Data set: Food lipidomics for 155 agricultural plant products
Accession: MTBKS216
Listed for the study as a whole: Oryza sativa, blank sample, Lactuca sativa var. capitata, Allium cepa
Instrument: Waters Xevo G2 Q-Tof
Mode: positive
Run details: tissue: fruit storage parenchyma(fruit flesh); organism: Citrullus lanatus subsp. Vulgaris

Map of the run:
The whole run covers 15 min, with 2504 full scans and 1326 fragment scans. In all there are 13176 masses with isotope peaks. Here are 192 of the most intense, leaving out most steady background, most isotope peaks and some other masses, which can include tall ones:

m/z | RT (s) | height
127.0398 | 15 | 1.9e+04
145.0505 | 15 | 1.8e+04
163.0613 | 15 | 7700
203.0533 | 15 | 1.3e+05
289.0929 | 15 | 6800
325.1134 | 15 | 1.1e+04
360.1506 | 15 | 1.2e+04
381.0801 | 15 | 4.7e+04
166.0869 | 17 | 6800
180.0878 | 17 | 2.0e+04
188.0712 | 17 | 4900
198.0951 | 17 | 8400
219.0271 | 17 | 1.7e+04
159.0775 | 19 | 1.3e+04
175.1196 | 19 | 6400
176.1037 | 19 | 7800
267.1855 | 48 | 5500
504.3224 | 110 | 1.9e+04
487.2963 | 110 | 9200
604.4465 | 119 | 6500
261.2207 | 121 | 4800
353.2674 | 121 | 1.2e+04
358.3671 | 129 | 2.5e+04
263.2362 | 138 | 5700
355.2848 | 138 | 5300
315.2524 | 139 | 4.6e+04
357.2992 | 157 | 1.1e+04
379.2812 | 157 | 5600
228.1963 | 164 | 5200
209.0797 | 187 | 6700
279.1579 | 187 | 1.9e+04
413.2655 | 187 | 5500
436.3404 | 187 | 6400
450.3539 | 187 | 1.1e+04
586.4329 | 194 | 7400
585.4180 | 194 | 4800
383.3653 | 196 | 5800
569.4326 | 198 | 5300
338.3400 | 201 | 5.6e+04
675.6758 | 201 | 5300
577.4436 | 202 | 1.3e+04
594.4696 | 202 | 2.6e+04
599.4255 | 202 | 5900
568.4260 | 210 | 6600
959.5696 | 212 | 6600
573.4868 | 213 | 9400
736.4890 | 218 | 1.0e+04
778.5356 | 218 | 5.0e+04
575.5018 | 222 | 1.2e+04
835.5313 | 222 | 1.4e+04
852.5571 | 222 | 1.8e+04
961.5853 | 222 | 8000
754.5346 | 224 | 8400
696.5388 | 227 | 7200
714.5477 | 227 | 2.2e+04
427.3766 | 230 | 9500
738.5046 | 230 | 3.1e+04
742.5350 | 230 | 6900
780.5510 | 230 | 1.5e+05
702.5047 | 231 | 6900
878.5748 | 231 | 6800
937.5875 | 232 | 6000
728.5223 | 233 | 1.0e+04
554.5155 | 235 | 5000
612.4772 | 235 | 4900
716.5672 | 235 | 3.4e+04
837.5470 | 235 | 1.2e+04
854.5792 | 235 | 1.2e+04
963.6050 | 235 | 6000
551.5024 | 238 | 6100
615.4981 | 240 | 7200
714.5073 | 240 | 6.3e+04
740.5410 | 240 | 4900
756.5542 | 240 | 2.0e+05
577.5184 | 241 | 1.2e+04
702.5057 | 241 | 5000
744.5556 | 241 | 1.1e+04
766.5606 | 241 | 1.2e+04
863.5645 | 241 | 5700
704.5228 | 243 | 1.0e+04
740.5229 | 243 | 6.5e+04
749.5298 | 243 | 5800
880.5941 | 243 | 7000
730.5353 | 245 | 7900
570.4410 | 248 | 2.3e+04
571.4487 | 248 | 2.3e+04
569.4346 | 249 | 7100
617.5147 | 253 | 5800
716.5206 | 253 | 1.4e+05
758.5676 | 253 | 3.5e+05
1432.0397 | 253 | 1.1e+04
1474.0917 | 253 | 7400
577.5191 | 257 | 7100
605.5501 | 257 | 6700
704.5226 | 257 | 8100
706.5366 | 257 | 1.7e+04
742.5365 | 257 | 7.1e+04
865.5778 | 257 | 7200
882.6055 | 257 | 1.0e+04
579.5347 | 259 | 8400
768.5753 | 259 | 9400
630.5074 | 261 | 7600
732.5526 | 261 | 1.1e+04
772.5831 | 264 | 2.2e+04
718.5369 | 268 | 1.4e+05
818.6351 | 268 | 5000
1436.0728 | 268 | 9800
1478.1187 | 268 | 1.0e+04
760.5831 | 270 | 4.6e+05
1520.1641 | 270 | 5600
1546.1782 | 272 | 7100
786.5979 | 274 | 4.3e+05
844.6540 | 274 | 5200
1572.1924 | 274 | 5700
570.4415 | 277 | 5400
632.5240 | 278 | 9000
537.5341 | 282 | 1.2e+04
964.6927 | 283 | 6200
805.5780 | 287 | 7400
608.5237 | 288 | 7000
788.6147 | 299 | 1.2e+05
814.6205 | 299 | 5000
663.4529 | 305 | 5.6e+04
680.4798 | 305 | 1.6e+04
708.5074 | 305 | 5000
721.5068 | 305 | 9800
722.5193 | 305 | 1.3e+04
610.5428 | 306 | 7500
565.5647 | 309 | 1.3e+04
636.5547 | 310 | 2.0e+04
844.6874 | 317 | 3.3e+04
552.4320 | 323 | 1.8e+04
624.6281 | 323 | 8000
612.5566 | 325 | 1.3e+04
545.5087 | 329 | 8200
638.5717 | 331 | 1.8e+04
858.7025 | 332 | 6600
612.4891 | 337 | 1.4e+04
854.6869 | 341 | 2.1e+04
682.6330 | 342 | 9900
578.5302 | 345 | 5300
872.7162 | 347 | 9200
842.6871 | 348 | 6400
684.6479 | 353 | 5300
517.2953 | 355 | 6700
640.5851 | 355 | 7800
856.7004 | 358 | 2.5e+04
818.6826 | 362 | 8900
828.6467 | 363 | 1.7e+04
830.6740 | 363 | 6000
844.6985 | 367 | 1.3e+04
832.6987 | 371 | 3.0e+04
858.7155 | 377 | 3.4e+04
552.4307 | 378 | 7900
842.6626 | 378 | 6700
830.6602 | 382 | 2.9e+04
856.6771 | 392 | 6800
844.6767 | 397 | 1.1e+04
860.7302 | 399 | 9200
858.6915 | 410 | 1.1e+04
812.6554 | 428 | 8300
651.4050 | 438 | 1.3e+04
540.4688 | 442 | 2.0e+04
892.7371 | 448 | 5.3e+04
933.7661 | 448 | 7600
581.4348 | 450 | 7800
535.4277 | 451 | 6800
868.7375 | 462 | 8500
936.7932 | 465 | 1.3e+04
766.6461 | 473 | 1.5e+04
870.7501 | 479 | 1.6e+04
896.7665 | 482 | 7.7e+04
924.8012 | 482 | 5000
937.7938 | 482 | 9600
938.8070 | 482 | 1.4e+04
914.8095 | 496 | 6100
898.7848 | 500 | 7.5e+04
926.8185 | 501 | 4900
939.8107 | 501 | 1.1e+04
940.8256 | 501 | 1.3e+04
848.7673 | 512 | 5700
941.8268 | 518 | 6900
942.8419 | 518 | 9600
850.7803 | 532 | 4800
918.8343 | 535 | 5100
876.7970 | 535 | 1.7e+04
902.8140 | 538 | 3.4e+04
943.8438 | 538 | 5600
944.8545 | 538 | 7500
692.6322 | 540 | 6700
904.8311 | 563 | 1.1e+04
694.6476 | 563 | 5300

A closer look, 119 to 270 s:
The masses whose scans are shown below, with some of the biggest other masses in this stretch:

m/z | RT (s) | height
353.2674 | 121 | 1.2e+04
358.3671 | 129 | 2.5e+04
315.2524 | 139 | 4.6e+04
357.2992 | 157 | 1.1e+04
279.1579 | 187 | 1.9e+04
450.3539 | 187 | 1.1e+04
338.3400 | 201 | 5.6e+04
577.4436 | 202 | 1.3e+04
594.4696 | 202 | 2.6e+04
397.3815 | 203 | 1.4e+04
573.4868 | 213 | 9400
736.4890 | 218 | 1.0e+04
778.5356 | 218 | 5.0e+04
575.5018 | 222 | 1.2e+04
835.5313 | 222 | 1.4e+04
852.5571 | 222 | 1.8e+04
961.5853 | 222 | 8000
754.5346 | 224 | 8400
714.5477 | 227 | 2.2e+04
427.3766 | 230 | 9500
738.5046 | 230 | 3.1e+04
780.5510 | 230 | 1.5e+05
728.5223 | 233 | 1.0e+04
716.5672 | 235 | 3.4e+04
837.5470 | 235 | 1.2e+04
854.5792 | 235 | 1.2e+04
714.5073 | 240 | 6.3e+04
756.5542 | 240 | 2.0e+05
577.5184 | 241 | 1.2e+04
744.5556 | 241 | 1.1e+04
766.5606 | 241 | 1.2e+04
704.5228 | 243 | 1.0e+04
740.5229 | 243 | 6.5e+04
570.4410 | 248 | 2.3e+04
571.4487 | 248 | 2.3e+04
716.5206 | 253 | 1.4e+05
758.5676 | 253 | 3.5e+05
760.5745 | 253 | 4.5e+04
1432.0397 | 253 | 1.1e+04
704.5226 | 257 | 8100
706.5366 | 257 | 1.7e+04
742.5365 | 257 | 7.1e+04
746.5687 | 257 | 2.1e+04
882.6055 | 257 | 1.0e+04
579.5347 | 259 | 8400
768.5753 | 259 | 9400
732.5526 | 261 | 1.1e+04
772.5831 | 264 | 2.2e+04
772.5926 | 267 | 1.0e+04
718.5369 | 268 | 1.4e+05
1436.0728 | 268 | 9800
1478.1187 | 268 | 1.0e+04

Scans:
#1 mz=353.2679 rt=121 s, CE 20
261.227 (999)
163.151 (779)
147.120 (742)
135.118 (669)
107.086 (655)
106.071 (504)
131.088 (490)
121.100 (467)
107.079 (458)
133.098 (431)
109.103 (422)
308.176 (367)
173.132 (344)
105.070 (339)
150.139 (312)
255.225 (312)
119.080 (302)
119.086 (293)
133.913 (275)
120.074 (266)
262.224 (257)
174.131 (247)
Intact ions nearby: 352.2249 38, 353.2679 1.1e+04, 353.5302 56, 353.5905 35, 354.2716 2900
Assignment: Ion formula C21H37O4+; adduct and structure open. A better scan would help confirm this. Some main peaks are unassigned, so the spectrum may be mixed.

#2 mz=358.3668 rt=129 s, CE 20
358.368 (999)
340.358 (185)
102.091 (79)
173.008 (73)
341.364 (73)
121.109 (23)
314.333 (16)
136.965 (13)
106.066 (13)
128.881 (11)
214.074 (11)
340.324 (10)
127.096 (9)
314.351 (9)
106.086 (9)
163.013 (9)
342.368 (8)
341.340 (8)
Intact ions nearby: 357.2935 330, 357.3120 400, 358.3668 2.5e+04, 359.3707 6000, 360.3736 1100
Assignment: Ion formula C22H48NO2+; adduct and structure open. Estimated probability 0.93.
Peak assignments: 358.368 C22H48NO2+ precursor; 341.340 C22H45O2+; 340.358 C22H46NO+; 106.086 C4H12NO2+; 102.091 C5H12NO+

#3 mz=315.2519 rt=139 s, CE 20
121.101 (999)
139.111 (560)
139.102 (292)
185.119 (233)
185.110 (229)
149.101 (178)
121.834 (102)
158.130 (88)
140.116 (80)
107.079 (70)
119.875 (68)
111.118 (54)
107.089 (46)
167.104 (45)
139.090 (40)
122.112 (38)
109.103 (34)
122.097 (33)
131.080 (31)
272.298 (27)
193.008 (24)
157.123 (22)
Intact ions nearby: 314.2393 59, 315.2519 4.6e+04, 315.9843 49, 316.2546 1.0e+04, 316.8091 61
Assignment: [M+H]+ of C18H34O4; best candidate, uncertain: Dibutyl sebacate, CCCCOC(=O)CCCCCCCCC(=O)OCCCC. Estimated probability 0.60.
Peak assignments: 139.111 C9H15O+; 121.101 C9H13+; 111.118 C8H15+
Possible structures for C18H34O4 [M+H]+ (probability): Dibutyl sebacate, CCCCOC(=O)CCCCCCCCC(=O)OCCCC: 60%; bis(2-methylpropyl) decanedioate, CC(C)COC(=O)CCCCCCCCC(=O)OCC(C)C: 6%; none of these: 34%

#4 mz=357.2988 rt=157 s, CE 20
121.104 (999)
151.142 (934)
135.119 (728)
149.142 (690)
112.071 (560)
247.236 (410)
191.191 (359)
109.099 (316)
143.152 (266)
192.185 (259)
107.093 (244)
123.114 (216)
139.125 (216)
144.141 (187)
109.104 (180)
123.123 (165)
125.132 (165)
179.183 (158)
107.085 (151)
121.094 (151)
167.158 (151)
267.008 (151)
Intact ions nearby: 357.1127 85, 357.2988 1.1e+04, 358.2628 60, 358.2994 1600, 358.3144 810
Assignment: Tentative composition C21H41O4+. A better scan would help confirm this. Some main peaks are unassigned, so the spectrum may be mixed.

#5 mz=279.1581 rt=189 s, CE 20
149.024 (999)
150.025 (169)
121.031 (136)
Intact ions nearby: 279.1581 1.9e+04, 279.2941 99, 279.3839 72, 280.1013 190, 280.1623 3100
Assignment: Likely formula C16H22O4 ([M+H]+, ion C16H23O4+). A better scan would help confirm this. Estimated probability 0.71.
Peak assignments: 149.024 C8H5O3+

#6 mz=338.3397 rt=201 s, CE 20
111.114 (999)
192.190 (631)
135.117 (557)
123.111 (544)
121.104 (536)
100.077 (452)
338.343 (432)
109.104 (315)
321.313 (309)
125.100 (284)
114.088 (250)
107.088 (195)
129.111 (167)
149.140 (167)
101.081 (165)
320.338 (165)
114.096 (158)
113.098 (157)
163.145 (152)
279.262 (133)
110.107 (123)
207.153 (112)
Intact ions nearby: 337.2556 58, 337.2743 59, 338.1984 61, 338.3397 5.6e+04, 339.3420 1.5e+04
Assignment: Tentative composition C22H44NO+. Some main peaks are unassigned, so the spectrum may be mixed.

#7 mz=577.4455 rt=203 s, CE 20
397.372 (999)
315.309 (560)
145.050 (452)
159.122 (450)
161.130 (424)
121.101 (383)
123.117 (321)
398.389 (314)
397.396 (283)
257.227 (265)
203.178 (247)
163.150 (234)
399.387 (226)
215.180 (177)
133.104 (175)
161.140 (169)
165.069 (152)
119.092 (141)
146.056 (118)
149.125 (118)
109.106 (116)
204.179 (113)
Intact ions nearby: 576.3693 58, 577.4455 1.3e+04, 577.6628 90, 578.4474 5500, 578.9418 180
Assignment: Tentative composition C35H61O6+. Estimated probability 0.72.
Peak assignments: 399.387 C25H51O3+; 397.372 C25H49O3+; 257.227 C19H29+; 215.180 C16H23+; 203.178 C15H23+; 165.069 C13H9+; 163.150 C12H19+; 145.050 C6H9O4+; 123.117 C9H15+; 121.101 C9H13+
Possible structures for C35H60O6 [M+H]+ (probability): CC(C)C(C)CCC(C)C1CCC2C3=CCC4C(C)C(OC5OC(CO)C(O)C(O)C5O)CCC4(C)C3CCC21C: 10%; Daucosterol, CCC(CCC(C)C1CCC2C3CC=C4CC(OC5OC(CO)C(O)C(O)C5O)CCC4(C)C3CCC12C)C(C)C: 3%; none of these: 87%

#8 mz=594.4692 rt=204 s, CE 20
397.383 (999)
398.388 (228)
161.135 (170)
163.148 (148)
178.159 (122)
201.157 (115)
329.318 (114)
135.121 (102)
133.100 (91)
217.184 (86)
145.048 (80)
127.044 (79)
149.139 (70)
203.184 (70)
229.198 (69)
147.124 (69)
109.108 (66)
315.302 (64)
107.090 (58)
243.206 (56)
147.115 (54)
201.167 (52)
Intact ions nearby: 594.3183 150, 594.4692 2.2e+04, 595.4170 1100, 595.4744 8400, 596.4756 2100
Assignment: Appears at about the same time as scan 7, and the two masses fit one molecule, C35H60O6, as [M+H]+ there and [M+NH4]+ here. Tentatively Daucosterol, CCC(CCC(C)C1CCC2C3CC=C4CC(OC5OC(CO)C(O)C(O)C5O)CCC4(C)C3CCC12C)C(C)C or a related isomer (C35H60O6, [M+NH4]+). Estimated probability 0.56.
Peak assignments: 397.383 C29H49+; 329.318 C24H41+; 315.302 C23H39+; 178.159 C12H20N+; 163.148 C12H19+; 147.115 C11H15+; 145.048 C6H9O4+; 133.100 C10H13+

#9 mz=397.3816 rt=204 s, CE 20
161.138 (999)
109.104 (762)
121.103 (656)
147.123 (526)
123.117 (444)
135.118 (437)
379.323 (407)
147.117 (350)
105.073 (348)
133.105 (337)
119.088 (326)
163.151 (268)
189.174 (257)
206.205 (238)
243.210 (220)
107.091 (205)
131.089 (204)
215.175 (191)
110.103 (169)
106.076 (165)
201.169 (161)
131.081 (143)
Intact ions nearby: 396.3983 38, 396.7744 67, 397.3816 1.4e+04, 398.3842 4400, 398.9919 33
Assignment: Comes out with scan 8, which has this ion among its fragments, so it may be a piece formed before the scan. From this scan alone: Tentative composition C29H49+. A better scan would help confirm this. Some main peaks are unassigned, so the spectrum may be mixed.

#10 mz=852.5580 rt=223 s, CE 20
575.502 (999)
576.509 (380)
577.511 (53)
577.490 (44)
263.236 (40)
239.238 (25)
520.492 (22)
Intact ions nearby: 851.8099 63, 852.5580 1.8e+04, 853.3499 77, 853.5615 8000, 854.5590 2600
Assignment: Tentative composition C43H83NO13P+. Estimated probability 0.85.
Peak assignments: 575.502 C37H67O4+; 263.236 C18H31O+

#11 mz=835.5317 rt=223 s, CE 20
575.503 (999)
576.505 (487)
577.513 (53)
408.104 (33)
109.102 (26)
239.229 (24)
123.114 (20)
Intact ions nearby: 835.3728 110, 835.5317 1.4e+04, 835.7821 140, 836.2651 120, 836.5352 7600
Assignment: A weak lead: PI 34:2, C43H79O13P, [M+H]+. Estimated probability 0.63.
Peak assignments: 575.503 C37H67O4+

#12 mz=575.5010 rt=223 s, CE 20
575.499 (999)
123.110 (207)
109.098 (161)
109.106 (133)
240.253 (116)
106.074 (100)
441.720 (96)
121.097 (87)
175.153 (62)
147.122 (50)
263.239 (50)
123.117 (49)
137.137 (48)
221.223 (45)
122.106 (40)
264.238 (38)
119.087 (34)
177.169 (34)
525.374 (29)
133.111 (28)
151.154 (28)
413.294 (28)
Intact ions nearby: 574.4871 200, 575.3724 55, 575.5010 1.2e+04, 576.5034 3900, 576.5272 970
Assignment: Appears at about the same time as scan 11, which has this ion among its fragments, so it may be a piece broken off in the ion source. From this scan alone: Tentative composition C37H67O4+. A better scan would help confirm this.

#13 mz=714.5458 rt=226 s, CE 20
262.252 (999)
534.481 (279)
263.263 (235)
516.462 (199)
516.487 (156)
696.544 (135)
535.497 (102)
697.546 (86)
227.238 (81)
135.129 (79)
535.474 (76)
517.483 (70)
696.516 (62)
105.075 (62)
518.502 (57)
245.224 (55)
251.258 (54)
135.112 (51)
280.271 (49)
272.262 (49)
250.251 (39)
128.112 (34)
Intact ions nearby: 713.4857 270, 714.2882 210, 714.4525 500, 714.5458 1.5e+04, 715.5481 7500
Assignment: A weak lead: HexCer 34:2;O3, C40H75NO9, [M+H]+. Estimated probability 0.58.
Peak assignments: 696.544 C40H74NO8+; 535.474 C34H63O4+; 517.483 C31H65O5+; 516.462 C30H62NO5+; 262.252 C18H32N+; 245.224 C18H29+; 227.238 C15H31O+

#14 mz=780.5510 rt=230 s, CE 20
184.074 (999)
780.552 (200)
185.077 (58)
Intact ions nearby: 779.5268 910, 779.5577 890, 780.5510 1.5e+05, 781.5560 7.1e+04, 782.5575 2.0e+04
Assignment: Likely formula C44H78NO8P ([M+H]+, ion C44H79NO8P+). A better scan would help confirm this. Estimated probability 0.88.

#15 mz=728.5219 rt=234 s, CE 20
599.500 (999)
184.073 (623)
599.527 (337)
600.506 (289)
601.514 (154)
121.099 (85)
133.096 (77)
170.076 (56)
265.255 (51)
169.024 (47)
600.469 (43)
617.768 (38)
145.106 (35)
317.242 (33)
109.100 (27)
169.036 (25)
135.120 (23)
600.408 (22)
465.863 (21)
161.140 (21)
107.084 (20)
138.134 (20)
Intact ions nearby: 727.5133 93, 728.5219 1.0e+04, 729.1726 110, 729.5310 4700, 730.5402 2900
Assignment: Tentative composition C40H75NO8P+. Estimated probability 0.58.
Peak assignments: 265.255 C18H33O+; 184.073 C5H15NO4P+

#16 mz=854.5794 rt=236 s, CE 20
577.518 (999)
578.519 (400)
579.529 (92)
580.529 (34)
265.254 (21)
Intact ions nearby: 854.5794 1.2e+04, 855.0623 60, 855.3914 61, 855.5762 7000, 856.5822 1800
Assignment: Likely formula C43H81O13P ([M+NH4]+, ion C43H85NO13P+). Estimated probability 0.87.
Peak assignments: 577.518 C37H69O4+

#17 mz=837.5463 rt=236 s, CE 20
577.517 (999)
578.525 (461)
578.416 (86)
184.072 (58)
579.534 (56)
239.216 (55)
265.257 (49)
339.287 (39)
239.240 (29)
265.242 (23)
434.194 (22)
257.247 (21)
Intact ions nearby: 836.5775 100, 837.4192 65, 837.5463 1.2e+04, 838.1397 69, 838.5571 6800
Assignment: Comes out with scan 16, and together they fit one molecule, C43H81O13P, as [M+NH4]+ there and [M+H]+ here. The ion is then C43H82O13P+.
Peak assignments: 579.534 C37H71O4+

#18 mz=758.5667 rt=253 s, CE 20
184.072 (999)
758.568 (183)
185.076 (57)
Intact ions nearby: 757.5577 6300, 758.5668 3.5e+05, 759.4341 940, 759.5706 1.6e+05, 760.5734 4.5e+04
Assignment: A weak lead: PC 34:2, C42H80NO8P, [M+H]+. Estimated probability 0.54.
Peak assignments: 758.568 C42H81NO8P+ precursor; 184.072 C5H15NO4P+

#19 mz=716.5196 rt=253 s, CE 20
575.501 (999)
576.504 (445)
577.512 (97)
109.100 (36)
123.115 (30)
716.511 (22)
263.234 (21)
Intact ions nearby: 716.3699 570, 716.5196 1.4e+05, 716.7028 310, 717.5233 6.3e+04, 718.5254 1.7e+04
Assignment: Fragments are those of a phosphatidylethanolamine. Mass fits PE 34:2, C39H74NO8P, as [M+H]+. Sum composition; the individual chains are not resolved.
Peak assignments: 575.501 C37H67O4+

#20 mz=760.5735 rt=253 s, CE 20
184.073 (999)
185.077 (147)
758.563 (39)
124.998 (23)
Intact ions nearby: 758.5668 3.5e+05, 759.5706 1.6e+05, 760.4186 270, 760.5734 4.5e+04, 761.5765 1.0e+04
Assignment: Likely the lipid PC 34:2 (C42H80NO8P, [M+H]+). The selected precursor is its M+2 isotope peak. Estimated probability 0.76.

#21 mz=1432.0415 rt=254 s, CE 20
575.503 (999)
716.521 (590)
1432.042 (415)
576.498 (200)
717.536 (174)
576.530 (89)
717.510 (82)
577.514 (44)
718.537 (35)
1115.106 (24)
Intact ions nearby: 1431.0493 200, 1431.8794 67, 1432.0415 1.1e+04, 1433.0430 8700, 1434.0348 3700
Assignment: Elutes with scan 19, and together they fit one molecule, C39H74NO8P, as [M+H]+ there and [2M+H]+ here. The ion is then C78H149N2O16P2+.

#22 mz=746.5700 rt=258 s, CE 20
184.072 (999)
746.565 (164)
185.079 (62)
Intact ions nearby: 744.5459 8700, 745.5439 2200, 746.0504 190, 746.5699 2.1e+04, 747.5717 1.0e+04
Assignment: Likely formula C41H80NO8P ([M+H]+, ion C41H81NO8P+). Estimated probability 0.86. Likely class: Glycerophospholipids.
Peak assignments: 746.565 C41H81NO8P+ precursor; 185.079 C9H13O4+; 184.072 C5H15NO4P+

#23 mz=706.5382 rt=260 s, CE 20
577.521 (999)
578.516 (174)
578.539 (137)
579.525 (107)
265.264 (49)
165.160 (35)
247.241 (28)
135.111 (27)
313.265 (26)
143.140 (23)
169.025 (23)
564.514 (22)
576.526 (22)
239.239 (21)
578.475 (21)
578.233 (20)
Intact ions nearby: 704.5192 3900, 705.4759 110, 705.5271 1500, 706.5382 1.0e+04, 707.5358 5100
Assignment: Likely CCCCCCCCC=CCCCCCCCC(=O)OC(COC(=O)CCCCCCCCCCCCCCC)COP(=O)(O)OC or a close isomer (C38H73O8P, [M+NH4]+). Estimated probability 0.71. Likely class: Glycerophospholipids.
Peak assignments: 578.516 C36H68NO4+; 577.521 C37H69O4+

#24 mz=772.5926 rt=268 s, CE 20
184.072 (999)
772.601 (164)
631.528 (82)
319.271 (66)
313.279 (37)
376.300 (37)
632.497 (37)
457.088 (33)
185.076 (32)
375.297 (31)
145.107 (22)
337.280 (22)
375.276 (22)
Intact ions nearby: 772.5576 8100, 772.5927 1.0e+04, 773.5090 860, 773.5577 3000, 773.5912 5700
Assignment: Likely formula C43H82NO8P ([M+H]+, ion C43H83NO8P+). A better scan would help confirm this. Estimated probability 0.87.
Peak assignments: 184.072 C5H15NO4P+

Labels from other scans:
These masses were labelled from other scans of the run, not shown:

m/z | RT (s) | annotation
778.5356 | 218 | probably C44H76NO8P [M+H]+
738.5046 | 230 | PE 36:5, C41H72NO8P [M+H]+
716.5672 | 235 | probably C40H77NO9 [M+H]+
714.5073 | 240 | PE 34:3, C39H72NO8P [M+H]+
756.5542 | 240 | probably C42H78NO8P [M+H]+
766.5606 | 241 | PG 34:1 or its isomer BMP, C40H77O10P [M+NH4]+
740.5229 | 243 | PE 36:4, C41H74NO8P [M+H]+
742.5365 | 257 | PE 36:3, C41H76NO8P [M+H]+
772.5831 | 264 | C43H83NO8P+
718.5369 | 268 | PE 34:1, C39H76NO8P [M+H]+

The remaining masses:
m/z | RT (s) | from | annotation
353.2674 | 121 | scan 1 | probably C21H37O4+ (the spectrum may be mixed)
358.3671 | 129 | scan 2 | C22H48NO2+
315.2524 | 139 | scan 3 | tentatively Dibutyl sebacate, C18H34O4 [M+H]+, usually a lab contaminant
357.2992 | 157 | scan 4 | tentatively C21H41O4+ (the spectrum may be mixed)
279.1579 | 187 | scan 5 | probably C16H22O4 [M+H]+
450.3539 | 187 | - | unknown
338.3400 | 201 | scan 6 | tentatively C22H44NO+ (the spectrum may be mixed)
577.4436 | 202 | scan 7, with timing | probably [M+H]+ of the molecule that gives 594.4696 (tentatively Daucosterol or an isomer)
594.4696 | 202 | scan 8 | tentatively Daucosterol or an isomer, C35H60O6 [M+NH4]+
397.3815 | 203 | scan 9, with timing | C29H49+, probably an in-source fragment of the molecule that gives 594.4696 (tentatively Daucosterol or an isomer)
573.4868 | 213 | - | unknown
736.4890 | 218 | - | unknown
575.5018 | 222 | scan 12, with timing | C37H67O4+, probably an in-source fragment of the molecule that gives 835.5313 (tentatively PI 34:2)
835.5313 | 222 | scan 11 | tentatively PI 34:2, C43H79O13P [M+H]+
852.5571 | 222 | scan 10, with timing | probably [M+NH4]+ of the molecule that gives 835.5313 (tentatively PI 34:2)
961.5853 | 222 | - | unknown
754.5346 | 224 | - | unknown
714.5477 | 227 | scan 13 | tentatively HexCer 34:2;O3, C40H75NO9 [M+H]+
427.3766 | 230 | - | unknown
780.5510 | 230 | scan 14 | probably C44H78NO8P [M+H]+
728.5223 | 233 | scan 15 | tentatively C40H75NO8P+
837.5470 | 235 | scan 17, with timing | probably [M+H]+ of the molecule that gives 854.5792 (C43H81O13P)
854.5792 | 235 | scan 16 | probably C43H81O13P [M+NH4]+
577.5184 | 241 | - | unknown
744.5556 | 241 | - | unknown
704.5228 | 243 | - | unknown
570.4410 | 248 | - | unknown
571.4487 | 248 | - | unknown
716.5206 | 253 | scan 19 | PE 34:2, C39H74NO8P [M+H]+
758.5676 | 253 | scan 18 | tentatively PC 34:2, C42H80NO8P [M+H]+
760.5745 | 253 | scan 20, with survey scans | probably an isotope peak of 758.5676
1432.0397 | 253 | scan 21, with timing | probably [2M+H]+ of the molecule that gives 716.5206 (PE 34:2)
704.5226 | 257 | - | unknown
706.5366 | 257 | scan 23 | likely CCCCCCCCC=CCCCCCCCC(=O)OC(COC(=O)CCCCCCCCCCCCCCC)COP(=O)(O)OC or an isomer, C38H73O8P [M+NH4]+
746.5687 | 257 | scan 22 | probably C41H80NO8P [M+H]+
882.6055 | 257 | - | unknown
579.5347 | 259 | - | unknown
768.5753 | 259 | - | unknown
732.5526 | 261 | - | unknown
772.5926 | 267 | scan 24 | probably C43H82NO8P [M+H]+
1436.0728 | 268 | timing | probably [2M+H]+ of the molecule that gives 718.5369 (PE 34:1)
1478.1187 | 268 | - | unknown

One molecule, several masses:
- At 202 s, 3 masses probably come from one molecule, tentatively Daucosterol or an isomer (C35H60O6): 594.4696 [M+NH4]+, 577.4436 [M+H]+ and 397.3815 fragment.
- At 222 s, 3 masses probably come from one molecule, tentatively PI 34:2 (C43H79O13P): 835.5313 [M+H]+, 852.5571 [M+NH4]+ and 575.5018 fragment.
- At 235 s, 2 masses probably come from one molecule, C43H81O13P: 854.5792 [M+NH4]+ and 837.5470 [M+H]+.
- At 253 s, 2 masses probably come from one molecule, PE 34:2 (C39H74NO8P): 716.5206 [M+H]+ and 1432.0397 [2M+H]+.
- At 268 s, 2 masses probably come from one molecule, PE 34:1 (C39H76NO8P): 718.5369 [M+H]+ and 1436.0728 [2M+H]+.